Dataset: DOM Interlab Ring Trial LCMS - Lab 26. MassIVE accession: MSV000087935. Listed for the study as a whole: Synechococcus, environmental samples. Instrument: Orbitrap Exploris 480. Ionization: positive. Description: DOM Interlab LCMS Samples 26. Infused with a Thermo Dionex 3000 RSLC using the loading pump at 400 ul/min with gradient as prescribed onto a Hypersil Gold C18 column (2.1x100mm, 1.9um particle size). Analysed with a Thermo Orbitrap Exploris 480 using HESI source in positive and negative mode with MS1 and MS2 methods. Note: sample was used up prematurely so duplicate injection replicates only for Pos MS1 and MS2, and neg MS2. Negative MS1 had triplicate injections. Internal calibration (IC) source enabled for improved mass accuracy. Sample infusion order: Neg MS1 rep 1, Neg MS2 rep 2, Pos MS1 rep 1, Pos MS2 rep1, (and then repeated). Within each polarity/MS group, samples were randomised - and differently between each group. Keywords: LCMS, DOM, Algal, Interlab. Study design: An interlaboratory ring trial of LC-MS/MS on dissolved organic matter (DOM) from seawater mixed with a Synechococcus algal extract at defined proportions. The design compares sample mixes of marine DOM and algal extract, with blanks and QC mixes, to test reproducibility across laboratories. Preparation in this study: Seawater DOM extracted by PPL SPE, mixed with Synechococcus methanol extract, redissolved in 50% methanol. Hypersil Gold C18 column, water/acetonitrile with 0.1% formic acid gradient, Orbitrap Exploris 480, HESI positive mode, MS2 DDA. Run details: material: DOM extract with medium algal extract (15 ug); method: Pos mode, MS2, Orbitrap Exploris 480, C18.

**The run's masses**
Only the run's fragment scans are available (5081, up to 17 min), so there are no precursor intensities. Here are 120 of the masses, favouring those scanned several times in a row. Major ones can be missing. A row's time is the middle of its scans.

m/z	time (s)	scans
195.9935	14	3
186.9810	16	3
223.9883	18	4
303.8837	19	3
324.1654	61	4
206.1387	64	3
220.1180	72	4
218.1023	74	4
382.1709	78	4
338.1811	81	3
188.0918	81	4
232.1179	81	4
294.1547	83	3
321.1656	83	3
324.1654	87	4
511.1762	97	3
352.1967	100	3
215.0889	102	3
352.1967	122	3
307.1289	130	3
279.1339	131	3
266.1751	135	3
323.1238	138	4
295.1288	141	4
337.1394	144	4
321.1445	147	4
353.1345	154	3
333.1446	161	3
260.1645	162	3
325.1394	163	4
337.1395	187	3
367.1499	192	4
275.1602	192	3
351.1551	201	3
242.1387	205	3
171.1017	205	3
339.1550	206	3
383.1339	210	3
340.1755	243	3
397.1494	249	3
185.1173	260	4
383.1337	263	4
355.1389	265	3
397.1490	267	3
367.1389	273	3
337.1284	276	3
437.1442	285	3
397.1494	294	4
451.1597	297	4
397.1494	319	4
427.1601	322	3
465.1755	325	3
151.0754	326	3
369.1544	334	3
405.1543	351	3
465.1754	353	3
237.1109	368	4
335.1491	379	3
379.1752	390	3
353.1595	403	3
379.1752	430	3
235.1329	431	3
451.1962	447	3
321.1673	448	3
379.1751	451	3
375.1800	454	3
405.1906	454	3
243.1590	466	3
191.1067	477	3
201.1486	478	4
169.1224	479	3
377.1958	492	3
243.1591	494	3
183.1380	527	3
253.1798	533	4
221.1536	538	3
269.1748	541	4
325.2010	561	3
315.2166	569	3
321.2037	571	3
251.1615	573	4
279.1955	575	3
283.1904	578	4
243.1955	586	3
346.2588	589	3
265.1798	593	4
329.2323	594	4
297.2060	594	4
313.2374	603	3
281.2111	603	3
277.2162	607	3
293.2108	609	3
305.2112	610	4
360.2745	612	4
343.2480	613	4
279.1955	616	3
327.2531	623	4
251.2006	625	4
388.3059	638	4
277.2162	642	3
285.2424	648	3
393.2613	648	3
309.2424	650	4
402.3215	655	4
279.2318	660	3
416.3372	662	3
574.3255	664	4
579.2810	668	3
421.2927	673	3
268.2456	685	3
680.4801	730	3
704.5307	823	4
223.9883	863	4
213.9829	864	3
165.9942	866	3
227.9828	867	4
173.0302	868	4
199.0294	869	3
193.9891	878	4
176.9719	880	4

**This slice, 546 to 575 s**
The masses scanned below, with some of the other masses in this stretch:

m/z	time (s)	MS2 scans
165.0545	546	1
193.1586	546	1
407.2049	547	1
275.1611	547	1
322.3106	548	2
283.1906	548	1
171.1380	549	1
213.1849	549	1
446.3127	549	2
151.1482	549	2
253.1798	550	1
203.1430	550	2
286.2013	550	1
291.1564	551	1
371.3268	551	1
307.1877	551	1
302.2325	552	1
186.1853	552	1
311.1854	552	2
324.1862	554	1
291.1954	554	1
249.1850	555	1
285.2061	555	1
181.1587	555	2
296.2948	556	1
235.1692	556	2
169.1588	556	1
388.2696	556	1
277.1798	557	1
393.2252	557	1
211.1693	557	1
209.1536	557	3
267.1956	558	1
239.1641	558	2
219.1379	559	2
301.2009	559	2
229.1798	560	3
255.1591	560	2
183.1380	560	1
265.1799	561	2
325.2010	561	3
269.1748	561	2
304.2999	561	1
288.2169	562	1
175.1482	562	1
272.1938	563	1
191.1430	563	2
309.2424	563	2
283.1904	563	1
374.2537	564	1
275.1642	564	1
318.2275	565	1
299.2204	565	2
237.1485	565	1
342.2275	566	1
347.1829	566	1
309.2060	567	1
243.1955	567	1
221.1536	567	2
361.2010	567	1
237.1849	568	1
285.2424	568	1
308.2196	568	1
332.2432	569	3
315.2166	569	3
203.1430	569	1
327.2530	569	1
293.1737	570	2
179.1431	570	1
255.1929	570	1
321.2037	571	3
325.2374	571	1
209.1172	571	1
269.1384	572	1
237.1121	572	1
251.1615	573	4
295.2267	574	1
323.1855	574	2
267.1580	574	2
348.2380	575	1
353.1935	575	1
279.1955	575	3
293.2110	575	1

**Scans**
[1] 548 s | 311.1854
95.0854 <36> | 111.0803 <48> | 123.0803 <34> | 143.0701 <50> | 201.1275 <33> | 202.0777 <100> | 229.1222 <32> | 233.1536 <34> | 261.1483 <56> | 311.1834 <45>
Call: Best ion formula, uncertain: C17H27O5+. (p = 0.85).
Annotated peaks: 311.1834: C17H27O5+ (precursor); 261.1483: C16H21O3+; 233.1536: C15H21O2+ loss of C2H6O3; 229.1222: C15H17O2+; 201.1275: C14H17O+; 143.0701: C7H11O3+; 123.0803: C8H11O+; 111.0803: C7H11O+; 95.0854: C7H11+
Chance of each structure for C17H26O5 [M+H]+: 23% Botrydial, CC(=O)OC1CC(C)C(C=O)C2(O)C1C(C)(C)CC2(C)C=O; 10% Dimethylhymenoxon, C=C1C(=O)OC2CC(C)C3CC(OC)OC(OC)C3(C)CC12; 8% 3-O-Ethyllactarolide B, CCOC1(C)CC2=C(C(=O)OC2O)C(O)C2CC(C)(C)CC21; 5% CCOC1C2=C(C)C(=O)OC2(O)CC2(O)CCCC(C)C12C; 54% something else

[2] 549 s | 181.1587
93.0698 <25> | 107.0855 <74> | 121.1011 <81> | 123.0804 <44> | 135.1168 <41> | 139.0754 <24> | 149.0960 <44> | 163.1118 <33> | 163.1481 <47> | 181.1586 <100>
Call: Ion formula C12H21O+; adduct and structure open. (p = 1.00).
Annotated peaks: 181.1586: C12H21O+ (precursor); 163.1481: C12H19+ loss of H2O; 135.1168: C10H15+ loss of C2H6O; 123.0804: C8H11O+ loss of C4H10; 121.1011: C9H13+ loss of C3H8O; 107.0855: C8H11+ loss of C4H10O; 93.0698: C7H9+ loss of C5H12O

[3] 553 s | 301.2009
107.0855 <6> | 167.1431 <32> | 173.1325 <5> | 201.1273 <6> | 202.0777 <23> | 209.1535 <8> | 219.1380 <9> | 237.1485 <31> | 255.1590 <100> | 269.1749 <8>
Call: Ion C16H29O5+, likely [M+H]+ of C16H28O5; structure open. (p = 0.86).
Annotated peaks: 269.1749: C15H25O4+ loss of CH4O; 255.1590: C14H23O4+ loss of C2H6O; 237.1485: C14H21O3+; 219.1380: C14H19O2+; 209.1535: C13H21O2+ loss of C3H8O3; 201.1273: C14H17O+; 173.1325: C13H17+; 167.1431: C11H19O+; 107.0855: C8H11+

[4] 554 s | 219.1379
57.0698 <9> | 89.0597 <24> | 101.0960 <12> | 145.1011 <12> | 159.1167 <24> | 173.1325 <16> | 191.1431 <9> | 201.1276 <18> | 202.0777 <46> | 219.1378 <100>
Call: Ion C14H19O2+, likely [M+H-H2O]+ of C14H20O3; structure open. This scan alone may not settle the call. (p = 0.77).
Annotated peaks: 219.1378: C14H19O2+ (precursor); 201.1276: C14H17O+ loss of H2O; 191.1431: C13H19O+ loss of CO; 173.1325: C13H17+ loss of CH2O2; 159.1167: C12H15+ loss of C2H4O2; 145.1011: C11H13+ loss of C3H6O2; 101.0960: C6H13O+; 57.0698: C4H9+

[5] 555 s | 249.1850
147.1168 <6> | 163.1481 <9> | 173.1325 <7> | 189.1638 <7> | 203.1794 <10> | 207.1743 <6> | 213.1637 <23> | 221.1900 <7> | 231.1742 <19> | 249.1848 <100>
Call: Ion formula C16H25O2+; adduct and structure open. (p = 1.00).
Annotated peaks: 249.1848: C16H25O2+ (precursor); 231.1742: C16H23O+ loss of H2O; 221.1900: C15H25O+ loss of CO; 213.1637: C16H21+ loss of 2 H2O; 207.1743: C14H23O+ loss of C2H2O; 203.1794: C15H23+ loss of CH2O2; 189.1638: C14H21+ loss of C2H4O2; 173.1325: C13H17+ loss of C3H8O2; 163.1481: C12H19+ loss of C4H6O2; 147.1168: C11H15+

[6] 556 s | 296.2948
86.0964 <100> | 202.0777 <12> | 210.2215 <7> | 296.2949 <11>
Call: Ion C19H38NO+, likely [M+H]+ of C19H37NO; structure open. (p = 0.92).
Annotated peaks: 296.2949: C19H38NO+ (precursor); 210.2215: C14H28N+ loss of C5H10O; 86.0964: C5H12N+

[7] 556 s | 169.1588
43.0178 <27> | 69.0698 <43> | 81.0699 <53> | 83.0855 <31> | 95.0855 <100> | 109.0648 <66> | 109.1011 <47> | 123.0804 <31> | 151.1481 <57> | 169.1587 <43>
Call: Ion formula C11H21O+; adduct and structure open. (p = 1.00).
Annotated peaks: 169.1587: C11H21O+ (precursor); 151.1481: C11H19+ loss of H2O; 109.1011: C8H13+ loss of C3H8O; 95.0855: C7H11+ loss of C4H10O; 83.0855: C6H11+ loss of C5H10O; 81.0699: C6H9+ loss of C5H12O; 69.0698: C5H9+; 43.0178: C2H3O+

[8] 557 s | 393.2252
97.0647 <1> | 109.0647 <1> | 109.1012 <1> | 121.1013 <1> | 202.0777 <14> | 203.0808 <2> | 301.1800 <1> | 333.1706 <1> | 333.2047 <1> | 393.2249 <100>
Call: Low-mass fragments fit 121.1013 C9H13+, 109.1012 C8H13+, 109.0647 C7H9O+, 97.0647 C6H9O+.

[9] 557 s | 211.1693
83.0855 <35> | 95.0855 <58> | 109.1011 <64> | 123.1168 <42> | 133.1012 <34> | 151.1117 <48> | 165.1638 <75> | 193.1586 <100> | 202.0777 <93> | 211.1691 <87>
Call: Ion formula C13H23O2+; adduct and structure open. (p = 1.00).
Annotated peaks: 211.1691: C13H23O2+ (precursor); 193.1586: C13H21O+ loss of H2O; 165.1638: C12H21+ loss of CH2O2; 151.1117: C10H15O+ loss of C3H8O; 133.1012: C10H13+; 123.1168: C9H15+ loss of C4H8O2; 109.1011: C8H13+; 95.0855: C7H11+; 83.0855: C6H11+

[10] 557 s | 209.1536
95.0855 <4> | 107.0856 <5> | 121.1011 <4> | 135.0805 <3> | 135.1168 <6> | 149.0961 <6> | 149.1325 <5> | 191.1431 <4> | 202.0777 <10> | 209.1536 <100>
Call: Ion formula C13H21O2+; adduct and structure open. (p = 1.00).
Annotated peaks: 209.1536: C13H21O2+ (precursor); 191.1431: C13H19O+ loss of H2O; 149.1325: C11H17+ loss of C2H4O2; 149.0961: C10H13O+ loss of C3H8O; 135.1168: C10H15+ loss of C3H6O2; 135.0805: C9H11O+ loss of C4H10O; 121.1011: C9H13+ loss of C4H8O2; 107.0856: C8H11+; 95.0855: C7H11+

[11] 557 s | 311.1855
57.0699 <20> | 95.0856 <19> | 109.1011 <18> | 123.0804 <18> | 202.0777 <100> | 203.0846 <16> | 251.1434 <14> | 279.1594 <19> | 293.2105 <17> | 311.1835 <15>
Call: Best ion formula, uncertain: C17H27O5+. This scan alone may not settle the call. (p = 0.83).
Annotated peaks: 311.1835: C17H27O5+ (precursor); 279.1594: C16H23O4+ loss of CH4O; 123.0804: C8H11O+; 109.1011: C8H13+; 95.0856: C7H11+; 57.0699: C4H9+
Chance of each structure for C17H26O5 [M+H]+: 17% Botrydial, CC(=O)OC1CC(C)C(C=O)C2(O)C1C(C)(C)CC2(C)C=O; 8% Dimethylhymenoxon, C=C1C(=O)OC2CC(C)C3CC(OC)OC(OC)C3(C)CC12; 6% 3-O-Ethyllactarolide B, CCOC1(C)CC2=C(C(=O)OC2O)C(O)C2CC(C)(C)CC21; 4% CCOC1C2=C(C)C(=O)OC2(O)CC2(O)CCCC(C)C12C; 65% something else

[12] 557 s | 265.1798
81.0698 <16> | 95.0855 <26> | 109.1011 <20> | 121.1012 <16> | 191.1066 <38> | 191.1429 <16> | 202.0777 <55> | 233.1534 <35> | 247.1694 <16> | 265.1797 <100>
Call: Ion formula C16H25O3+; adduct and structure open. (p = 1.00).
Annotated peaks: 265.1797: C16H25O3+ (precursor); 247.1694: C16H23O2+ loss of H2O; 233.1534: C15H21O2+ loss of CH4O; 191.1429: C13H19O+ loss of C3H6O2; 191.1066: C12H15O2+ loss of C4H10O; 121.1012: C9H13+; 109.1011: C8H13+; 95.0855: C7H11+; 81.0698: C6H9+

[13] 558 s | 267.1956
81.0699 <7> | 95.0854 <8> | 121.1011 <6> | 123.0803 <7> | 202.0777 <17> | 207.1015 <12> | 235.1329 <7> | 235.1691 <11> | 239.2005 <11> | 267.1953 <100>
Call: Ion C16H27O3+, likely [M+H]+ of C16H26O3; structure open. (p = 0.90).
Annotated peaks: 267.1953: C16H27O3+ (precursor); 239.2005: C15H27O2+ loss of CO; 235.1691: C15H23O2+ loss of CH4O; 123.0803: C8H11O+; 121.1011: C9H13+; 95.0854: C7H11+; 81.0699: C6H9+

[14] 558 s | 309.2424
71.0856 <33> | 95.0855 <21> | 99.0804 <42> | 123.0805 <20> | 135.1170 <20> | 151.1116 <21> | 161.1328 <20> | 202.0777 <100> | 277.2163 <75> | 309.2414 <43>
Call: Ion formula C19H33O3+; adduct and structure open. (p = 1.00).
Annotated peaks: 309.2414: C19H33O3+ (precursor); 277.2163: C18H29O2+ loss of CH4O; 161.1328: C12H17+; 151.1116: C10H15O+; 135.1170: C10H15+; 123.0805: C8H11O+; 99.0804: C6H11O+; 95.0855: C7H11+; 71.0856: C5H11+

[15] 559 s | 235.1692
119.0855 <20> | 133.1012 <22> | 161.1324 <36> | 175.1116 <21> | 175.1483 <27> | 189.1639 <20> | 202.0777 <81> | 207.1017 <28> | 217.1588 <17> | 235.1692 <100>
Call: Ion C15H23O2+, likely [M+H]+ of C15H22O2; structure open. (p = 0.90).
Annotated peaks: 235.1692: C15H23O2+ (precursor); 217.1588: C15H21O+ loss of H2O; 189.1639: C14H21+ loss of CH2O2; 175.1483: C13H19+ loss of C2H4O2; 175.1116: C12H15O+ loss of C3H8O; 161.1324: C12H17+ loss of C3H6O2; 133.1012: C10H13+; 119.0855: C9H11+

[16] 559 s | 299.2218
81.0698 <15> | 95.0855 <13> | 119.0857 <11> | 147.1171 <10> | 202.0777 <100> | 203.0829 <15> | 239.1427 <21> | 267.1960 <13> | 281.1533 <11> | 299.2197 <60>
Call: Neutral losses: CH4O to 267.1960. Low-mass fragments fit 95.0855 C7H11+, 81.0698 C6H9+.

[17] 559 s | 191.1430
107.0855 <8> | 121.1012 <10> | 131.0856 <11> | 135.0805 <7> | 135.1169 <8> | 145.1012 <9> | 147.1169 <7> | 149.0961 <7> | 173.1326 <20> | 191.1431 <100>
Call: Ion formula C13H19O+; adduct and structure open. (p = 1.00).
Annotated peaks: 191.1431: C13H19O+ (precursor); 173.1326: C13H17+ loss of H2O; 149.0961: C10H13O+ loss of C3H6; 147.1169: C11H15+ loss of C2H4O; 145.1012: C11H13+ loss of C2H6O; 135.1169: C10H15+ loss of C3H4O; 135.0805: C9H11O+ loss of C4H8; 131.0856: C10H11+ loss of C3H8O; 121.1012: C9H13+ loss of C4H6O; 107.0855: C8H11+ loss of C5H8O

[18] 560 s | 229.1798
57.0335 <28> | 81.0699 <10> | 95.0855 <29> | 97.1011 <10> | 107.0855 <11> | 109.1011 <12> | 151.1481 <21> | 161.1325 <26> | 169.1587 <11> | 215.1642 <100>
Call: Ion C13H25O3+, likely [M+H]+ of C13H24O3; structure open. (p = 0.97).
Annotated peaks: 215.1642: C12H23O3+ loss of CH2; 169.1587: C11H21O+ loss of C2H4O2; 161.1325: C12H17+; 151.1481: C11H19+ loss of C2H6O3; 109.1011: C8H13+; 107.0855: C8H11+; 97.1011: C7H13+; 95.0855: C7H11+; 81.0699: C6H9+; 57.0335: C3H5O+

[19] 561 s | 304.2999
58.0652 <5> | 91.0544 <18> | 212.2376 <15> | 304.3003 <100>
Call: Benzododecinium, CCCCCCCCCCCC[N+](C)(C)Cc1ccccc1 or a close isomer (C21H38N, [M]+). (p = 0.97).
Annotated peaks: 304.3003: C21H38N+ (precursor); 212.2376: C14H30N+ loss of C7H8; 91.0544: C7H7+; 58.0652: C3H8N+

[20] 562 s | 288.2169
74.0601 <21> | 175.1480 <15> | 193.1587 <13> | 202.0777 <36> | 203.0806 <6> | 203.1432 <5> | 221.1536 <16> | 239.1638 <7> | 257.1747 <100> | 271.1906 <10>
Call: Ion formula C15H30NO4+; adduct and structure open. (p = 1.00).
Annotated peaks: 271.1906: C15H27O4+ loss of NH3; 257.1747: C14H25O4+ loss of CH5N; 239.1638: C14H23O3+; 221.1536: C14H21O2+; 203.1432: C14H19O+; 193.1587: C13H21O+; 175.1480: C13H19+

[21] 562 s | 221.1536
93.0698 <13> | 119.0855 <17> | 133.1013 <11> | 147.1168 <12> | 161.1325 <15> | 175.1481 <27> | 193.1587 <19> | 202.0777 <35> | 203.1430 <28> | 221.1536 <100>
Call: Ion formula C14H21O2+; adduct and structure open. (p = 1.00).
Annotated peaks: 221.1536: C14H21O2+ (precursor); 203.1430: C14H19O+ loss of H2O; 193.1587: C13H21O+ loss of CO; 175.1481: C13H19+ loss of CH2O2; 161.1325: C12H17+ loss of C2H4O2; 147.1168: C11H15+ loss of C3H6O2; 133.1013: C10H13+ loss of C4H8O2; 119.0855: C9H11+; 93.0698: C7H9+

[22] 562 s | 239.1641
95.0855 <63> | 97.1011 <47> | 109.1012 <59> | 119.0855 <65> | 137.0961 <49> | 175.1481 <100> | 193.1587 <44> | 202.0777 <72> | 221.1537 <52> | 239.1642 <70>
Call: Ion formula C14H23O3+; adduct and structure open. (p = 1.00).
Annotated peaks: 239.1642: C14H23O3+ (precursor); 221.1537: C14H21O2+ loss of H2O; 193.1587: C13H21O+ loss of CH2O2; 175.1481: C13H19+ loss of CH2O2 + H2O; 137.0961: C9H13O+; 119.0855: C9H11+; 109.1012: C8H13+; 97.1011: C7H13+; 95.0855: C7H11+

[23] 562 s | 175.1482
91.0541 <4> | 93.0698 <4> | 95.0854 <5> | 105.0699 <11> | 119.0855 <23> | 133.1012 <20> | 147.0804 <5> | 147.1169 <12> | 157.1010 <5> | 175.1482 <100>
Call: Ion formula C13H19+; adduct and structure open. (p = 1.00).
Annotated peaks: 175.1482: C13H19+ (precursor); 147.1169: C11H15+ loss of C2H4; 133.1012: C10H13+ loss of C3H6; 119.0855: C9H11+ loss of C4H8; 105.0699: C8H9+ loss of C5H10; 95.0854: C7H11+ loss of C6H8; 93.0698: C7H9+ loss of C6H10; 91.0541: C7H7+ loss of C6H12
Chance of each structure for C13H20O [M+H-H2O]+: 12% 2,5,5-trimethyl-1,3,6,7-tetrahydronaphthalen-2-ol, CC1(O)CC=C2C(=CCCC2(C)C)C1; 3% CC1=CC2=CC(O)CC(C)(C)C2CC1 (in silico); 85% something else

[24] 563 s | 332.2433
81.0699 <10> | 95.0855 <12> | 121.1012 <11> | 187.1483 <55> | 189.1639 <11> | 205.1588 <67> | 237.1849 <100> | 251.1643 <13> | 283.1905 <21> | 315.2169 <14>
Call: Ion formula C17H34NO5+; adduct and structure open. (p = 1.00).
Annotated peaks: 315.2169: C17H31O5+ loss of NH3; 283.1905: C16H27O4+; 251.1643: C15H23O3+; 237.1849: C15H25O2+; 205.1588: C14H21O+; 189.1639: C14H21+; 187.1483: C14H19+; 121.1012: C9H13+; 95.0855: C7H11+; 81.0699: C6H9+

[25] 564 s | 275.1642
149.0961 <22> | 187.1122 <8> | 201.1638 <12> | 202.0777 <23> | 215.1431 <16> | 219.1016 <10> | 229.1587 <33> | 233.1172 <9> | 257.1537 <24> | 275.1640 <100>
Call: Ion formula C17H23O3+; adduct and structure open. (p = 1.00).
Annotated peaks: 275.1640: C17H23O3+ (precursor); 257.1537: C17H21O2+ loss of H2O; 233.1172: C14H17O3+ loss of C3H6; 229.1587: C16H21O+ loss of CH2O2; 219.1016: C13H15O3+ loss of C4H8; 215.1431: C15H19O+ loss of C2H4O2; 201.1638: C15H21+ loss of C2H2O3; 187.1122: C13H15O+ loss of C4H8O2; 149.0961: C10H13O+

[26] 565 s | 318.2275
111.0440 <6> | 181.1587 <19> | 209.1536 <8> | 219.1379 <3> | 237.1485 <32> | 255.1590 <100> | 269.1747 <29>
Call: Ion formula C16H32NO5+; adduct and structure open. (p = 1.00).
Annotated peaks: 269.1747: C15H25O4+; 255.1590: C14H23O4+; 237.1485: C14H21O3+; 209.1536: C13H21O2+; 181.1587: C12H21O+; 111.0440: C6H7O2+

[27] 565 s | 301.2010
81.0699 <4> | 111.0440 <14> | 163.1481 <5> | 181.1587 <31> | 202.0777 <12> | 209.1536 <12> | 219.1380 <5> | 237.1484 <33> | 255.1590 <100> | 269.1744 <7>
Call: Ion C16H29O5+, likely [M+H]+ of C16H28O5; structure open. (p = 0.87).
Annotated peaks: 269.1744: C15H25O4+ loss of CH4O; 255.1590: C14H23O4+ loss of C2H6O; 237.1484: C14H21O3+; 219.1380: C14H19O2+; 209.1536: C13H21O2+ loss of C3H8O3; 181.1587: C12H21O+; 163.1481: C12H19+; 111.0440: C6H7O2+; 81.0699: C6H9+

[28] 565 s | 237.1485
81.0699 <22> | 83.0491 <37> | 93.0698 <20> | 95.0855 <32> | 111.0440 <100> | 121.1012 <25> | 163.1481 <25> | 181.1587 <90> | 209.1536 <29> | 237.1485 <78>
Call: Ion formula C14H21O3+; adduct and structure open. May be an in-source fragment. (p = 1.00).
Annotated peaks: 237.1485: C14H21O3+ (precursor); 209.1536: C13H21O2+ loss of CO; 181.1587: C12H21O+ loss of C2O2; 163.1481: C12H19+ loss of C2H2O3; 121.1012: C9H13+; 111.0440: C6H7O2+; 95.0855: C7H11+; 93.0698: C7H9+; 83.0491: C5H7O+; 81.0699: C6H9+

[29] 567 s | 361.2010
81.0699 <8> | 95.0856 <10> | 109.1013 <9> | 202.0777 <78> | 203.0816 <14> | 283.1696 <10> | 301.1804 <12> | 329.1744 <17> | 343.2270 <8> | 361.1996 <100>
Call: Ion formula C21H29O5+; adduct and structure open.

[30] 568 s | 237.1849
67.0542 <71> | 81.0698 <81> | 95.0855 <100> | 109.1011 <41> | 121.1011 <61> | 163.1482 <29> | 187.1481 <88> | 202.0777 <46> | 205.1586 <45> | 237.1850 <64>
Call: Ion formula C15H25O2+; adduct and structure open. (p = 1.00).
Annotated peaks: 237.1850: C15H25O2+ (precursor); 205.1586: C14H21O+ loss of CH4O; 187.1481: C14H19+; 163.1482: C12H19+ loss of C3H6O2; 121.1011: C9H13+; 109.1011: C8H13+; 95.0855: C7H11+; 81.0698: C6H9+; 67.0542: C5H7+

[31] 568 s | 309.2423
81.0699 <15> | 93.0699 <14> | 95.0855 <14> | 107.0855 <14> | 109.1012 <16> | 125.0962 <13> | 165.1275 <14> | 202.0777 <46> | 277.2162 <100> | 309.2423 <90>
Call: Ion formula C19H33O3+; adduct and structure open. (p = 1.00).
Annotated peaks: 309.2423: C19H33O3+ (precursor); 277.2162: C18H29O2+ loss of CH4O; 165.1275: C11H17O+; 125.0962: C8H13O+; 109.1012: C8H13+; 107.0855: C8H11+; 95.0855: C7H11+; 93.0699: C7H9+; 81.0699: C6H9+

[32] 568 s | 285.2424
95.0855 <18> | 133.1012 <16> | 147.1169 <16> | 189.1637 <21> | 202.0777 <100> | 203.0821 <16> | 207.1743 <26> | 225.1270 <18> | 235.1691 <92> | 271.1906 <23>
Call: Ion formula C17H33O3+; adduct and structure open. This scan alone may not settle the call.

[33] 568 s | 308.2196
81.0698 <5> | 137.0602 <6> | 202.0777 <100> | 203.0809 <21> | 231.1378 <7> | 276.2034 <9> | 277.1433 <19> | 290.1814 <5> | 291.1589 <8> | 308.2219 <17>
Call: Best ion formula, uncertain: C16H31NNaO3+. Another ion of the same compound would help confirm this. Some main peaks are unassigned, so the spectrum may be mixed.

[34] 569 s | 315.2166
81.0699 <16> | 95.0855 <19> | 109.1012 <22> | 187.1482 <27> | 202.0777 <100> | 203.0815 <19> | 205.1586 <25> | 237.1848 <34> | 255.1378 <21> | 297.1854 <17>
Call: Ion formula C17H31O5+; adduct and structure open. This scan alone may not settle the call.

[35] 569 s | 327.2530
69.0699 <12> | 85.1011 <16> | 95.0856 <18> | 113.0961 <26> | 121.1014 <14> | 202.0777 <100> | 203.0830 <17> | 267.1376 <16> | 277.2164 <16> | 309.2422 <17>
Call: Ion C19H35O4+, likely [M+H]+ of C19H34O4; structure open.

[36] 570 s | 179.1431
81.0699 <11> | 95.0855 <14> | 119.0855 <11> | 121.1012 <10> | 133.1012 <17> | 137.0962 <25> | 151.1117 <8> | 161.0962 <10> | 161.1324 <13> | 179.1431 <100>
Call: Ion formula C12H19O+; adduct and structure open. (p = 1.00).
Annotated peaks: 179.1431: C12H19O+ (precursor); 161.1324: C12H17+ loss of H2O; 151.1117: C10H15O+ loss of C2H4; 137.0962: C9H13O+ loss of C3H6; 133.1012: C10H13+ loss of C2H6O; 121.1012: C9H13+ loss of C3H6O; 119.0855: C9H11+ loss of C3H8O; 95.0855: C7H11+ loss of C5H8O; 81.0699: C6H9+ loss of C6H10O

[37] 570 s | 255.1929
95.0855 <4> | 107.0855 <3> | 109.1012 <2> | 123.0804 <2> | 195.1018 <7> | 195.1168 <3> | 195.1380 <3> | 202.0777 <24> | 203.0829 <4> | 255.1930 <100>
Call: Unknown.

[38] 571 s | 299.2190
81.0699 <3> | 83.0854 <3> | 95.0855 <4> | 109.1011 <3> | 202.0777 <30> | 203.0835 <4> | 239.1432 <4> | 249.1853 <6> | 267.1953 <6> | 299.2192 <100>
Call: Low-mass fragments fit 95.0855 C7H11+, 83.0854 C6H11+, 81.0699 C6H9+.

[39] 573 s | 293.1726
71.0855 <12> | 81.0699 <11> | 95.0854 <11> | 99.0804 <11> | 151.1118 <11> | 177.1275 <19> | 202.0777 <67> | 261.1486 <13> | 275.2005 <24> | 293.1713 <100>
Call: Ion formula C15H26NaO4+; adduct and structure open. Another ion of the same compound would help confirm this. (p = 0.98).
Annotated peaks: 293.1713: C15H26NaO4+ (precursor); 177.1275: C12H17O+; 151.1118: C10H15O+; 99.0804: C6H11O+; 95.0854: C7H11+; 81.0699: C6H9+; 71.0855: C5H11+

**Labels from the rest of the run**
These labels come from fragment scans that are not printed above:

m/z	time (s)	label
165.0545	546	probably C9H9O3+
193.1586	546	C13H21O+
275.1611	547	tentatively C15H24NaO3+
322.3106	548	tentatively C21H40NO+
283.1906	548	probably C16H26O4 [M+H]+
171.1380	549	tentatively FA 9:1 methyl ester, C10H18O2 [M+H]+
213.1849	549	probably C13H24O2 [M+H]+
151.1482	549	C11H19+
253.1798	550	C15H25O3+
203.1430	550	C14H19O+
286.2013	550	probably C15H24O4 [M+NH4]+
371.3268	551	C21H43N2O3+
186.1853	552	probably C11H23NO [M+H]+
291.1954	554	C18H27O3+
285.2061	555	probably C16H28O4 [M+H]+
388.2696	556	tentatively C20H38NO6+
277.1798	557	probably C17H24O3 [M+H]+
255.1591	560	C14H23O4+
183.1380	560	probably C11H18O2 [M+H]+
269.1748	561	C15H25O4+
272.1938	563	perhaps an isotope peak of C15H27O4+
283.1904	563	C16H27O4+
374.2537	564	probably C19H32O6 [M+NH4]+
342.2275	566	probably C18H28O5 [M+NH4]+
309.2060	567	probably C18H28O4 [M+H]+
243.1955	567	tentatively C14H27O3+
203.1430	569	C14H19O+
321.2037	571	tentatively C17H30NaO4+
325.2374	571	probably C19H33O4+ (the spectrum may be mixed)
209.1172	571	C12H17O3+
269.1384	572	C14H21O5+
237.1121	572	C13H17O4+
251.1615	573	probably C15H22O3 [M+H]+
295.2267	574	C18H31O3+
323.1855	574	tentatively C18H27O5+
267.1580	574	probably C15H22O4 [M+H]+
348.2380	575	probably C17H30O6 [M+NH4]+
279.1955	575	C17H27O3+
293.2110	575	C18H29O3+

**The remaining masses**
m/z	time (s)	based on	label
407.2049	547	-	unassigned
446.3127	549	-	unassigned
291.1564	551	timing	probably [M+Na]+ of the molecule that gives 286.2013 (C15H24O4)
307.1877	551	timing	probably [M+Na]+ of the molecule that gives 285.2061 (C16H28O4)
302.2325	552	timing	probably [M+NH4]+ of the molecule that gives 285.2061 (C16H28O4)
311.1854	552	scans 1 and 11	tentatively C17H27O5+
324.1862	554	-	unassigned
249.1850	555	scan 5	C16H25O2+
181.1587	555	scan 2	C12H21O+
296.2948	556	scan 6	probably C19H37NO [M+H]+
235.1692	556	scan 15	probably C15H22O2 [M+H]+
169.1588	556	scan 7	C11H21O+
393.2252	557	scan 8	unassigned
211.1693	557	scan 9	C13H23O2+
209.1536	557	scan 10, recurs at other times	C13H21O2+ (perhaps background, or a peak's tail)
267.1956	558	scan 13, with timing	probably [M+H-H2O]+ of the molecule that gives 285.2061 (C16H28O4)
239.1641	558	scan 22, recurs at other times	C14H23O3+ (perhaps background, or a peak's tail)
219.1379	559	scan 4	probably C14H20O3 [M+H-H2O]+
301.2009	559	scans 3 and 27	probably C16H28O5 [M+H]+
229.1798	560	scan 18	probably C13H24O3 [M+H]+
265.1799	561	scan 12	C16H25O3+
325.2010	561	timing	probably [M+H]+ of the molecule that gives 342.2275 (C18H28O5)
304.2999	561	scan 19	Benzododecinium or an isomer, C21H38N [M]+, usually a lab contaminant
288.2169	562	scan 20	C15H30NO4+
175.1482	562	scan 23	C13H19+
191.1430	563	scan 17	C13H19O+
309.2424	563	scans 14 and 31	C19H33O3+
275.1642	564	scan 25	C17H23O3+
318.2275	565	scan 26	C16H32NO5+
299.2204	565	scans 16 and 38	unassigned
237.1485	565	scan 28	C14H21O3+
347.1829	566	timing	probably [M+Na]+ of the molecule that gives 342.2275 (C18H28O5)
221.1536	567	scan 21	C14H21O2+
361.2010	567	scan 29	probably C21H29O5+
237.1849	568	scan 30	C15H25O2+
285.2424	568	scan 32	probably C17H33O3+
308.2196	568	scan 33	tentatively C16H31NNaO3+ (the spectrum may be mixed)
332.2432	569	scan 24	C17H34NO5+
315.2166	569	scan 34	probably C17H31O5+
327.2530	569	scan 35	probably C19H34O4 [M+H]+
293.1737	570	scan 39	probably C15H26NaO4+
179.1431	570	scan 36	C12H19O+, in a PEG-type series, so probably a contaminant
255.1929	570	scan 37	unassigned
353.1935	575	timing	probably [M+Na]+ of the molecule that gives 348.2380 (C17H30O6)

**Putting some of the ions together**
- At 550 s, 2 masses probably come from one molecule, C15H24O4: 286.2013 [M+NH4]+ and 291.1564 [M+Na]+.
- At 555 s, 4 masses probably come from one molecule, C16H28O4: 285.2061 [M+H]+, 307.1877 [M+Na]+, 302.2325 [M+NH4]+ and 267.1956 [M+H-H2O]+.
- At 566 s, 3 masses probably come from one molecule, C18H28O5: 342.2275 [M+NH4]+, 325.2010 [M+H]+ and 347.1829 [M+Na]+.
- At 575 s, 2 masses probably come from one molecule, C17H30O6: 348.2380 [M+NH4]+ and 353.1935 [M+Na]+.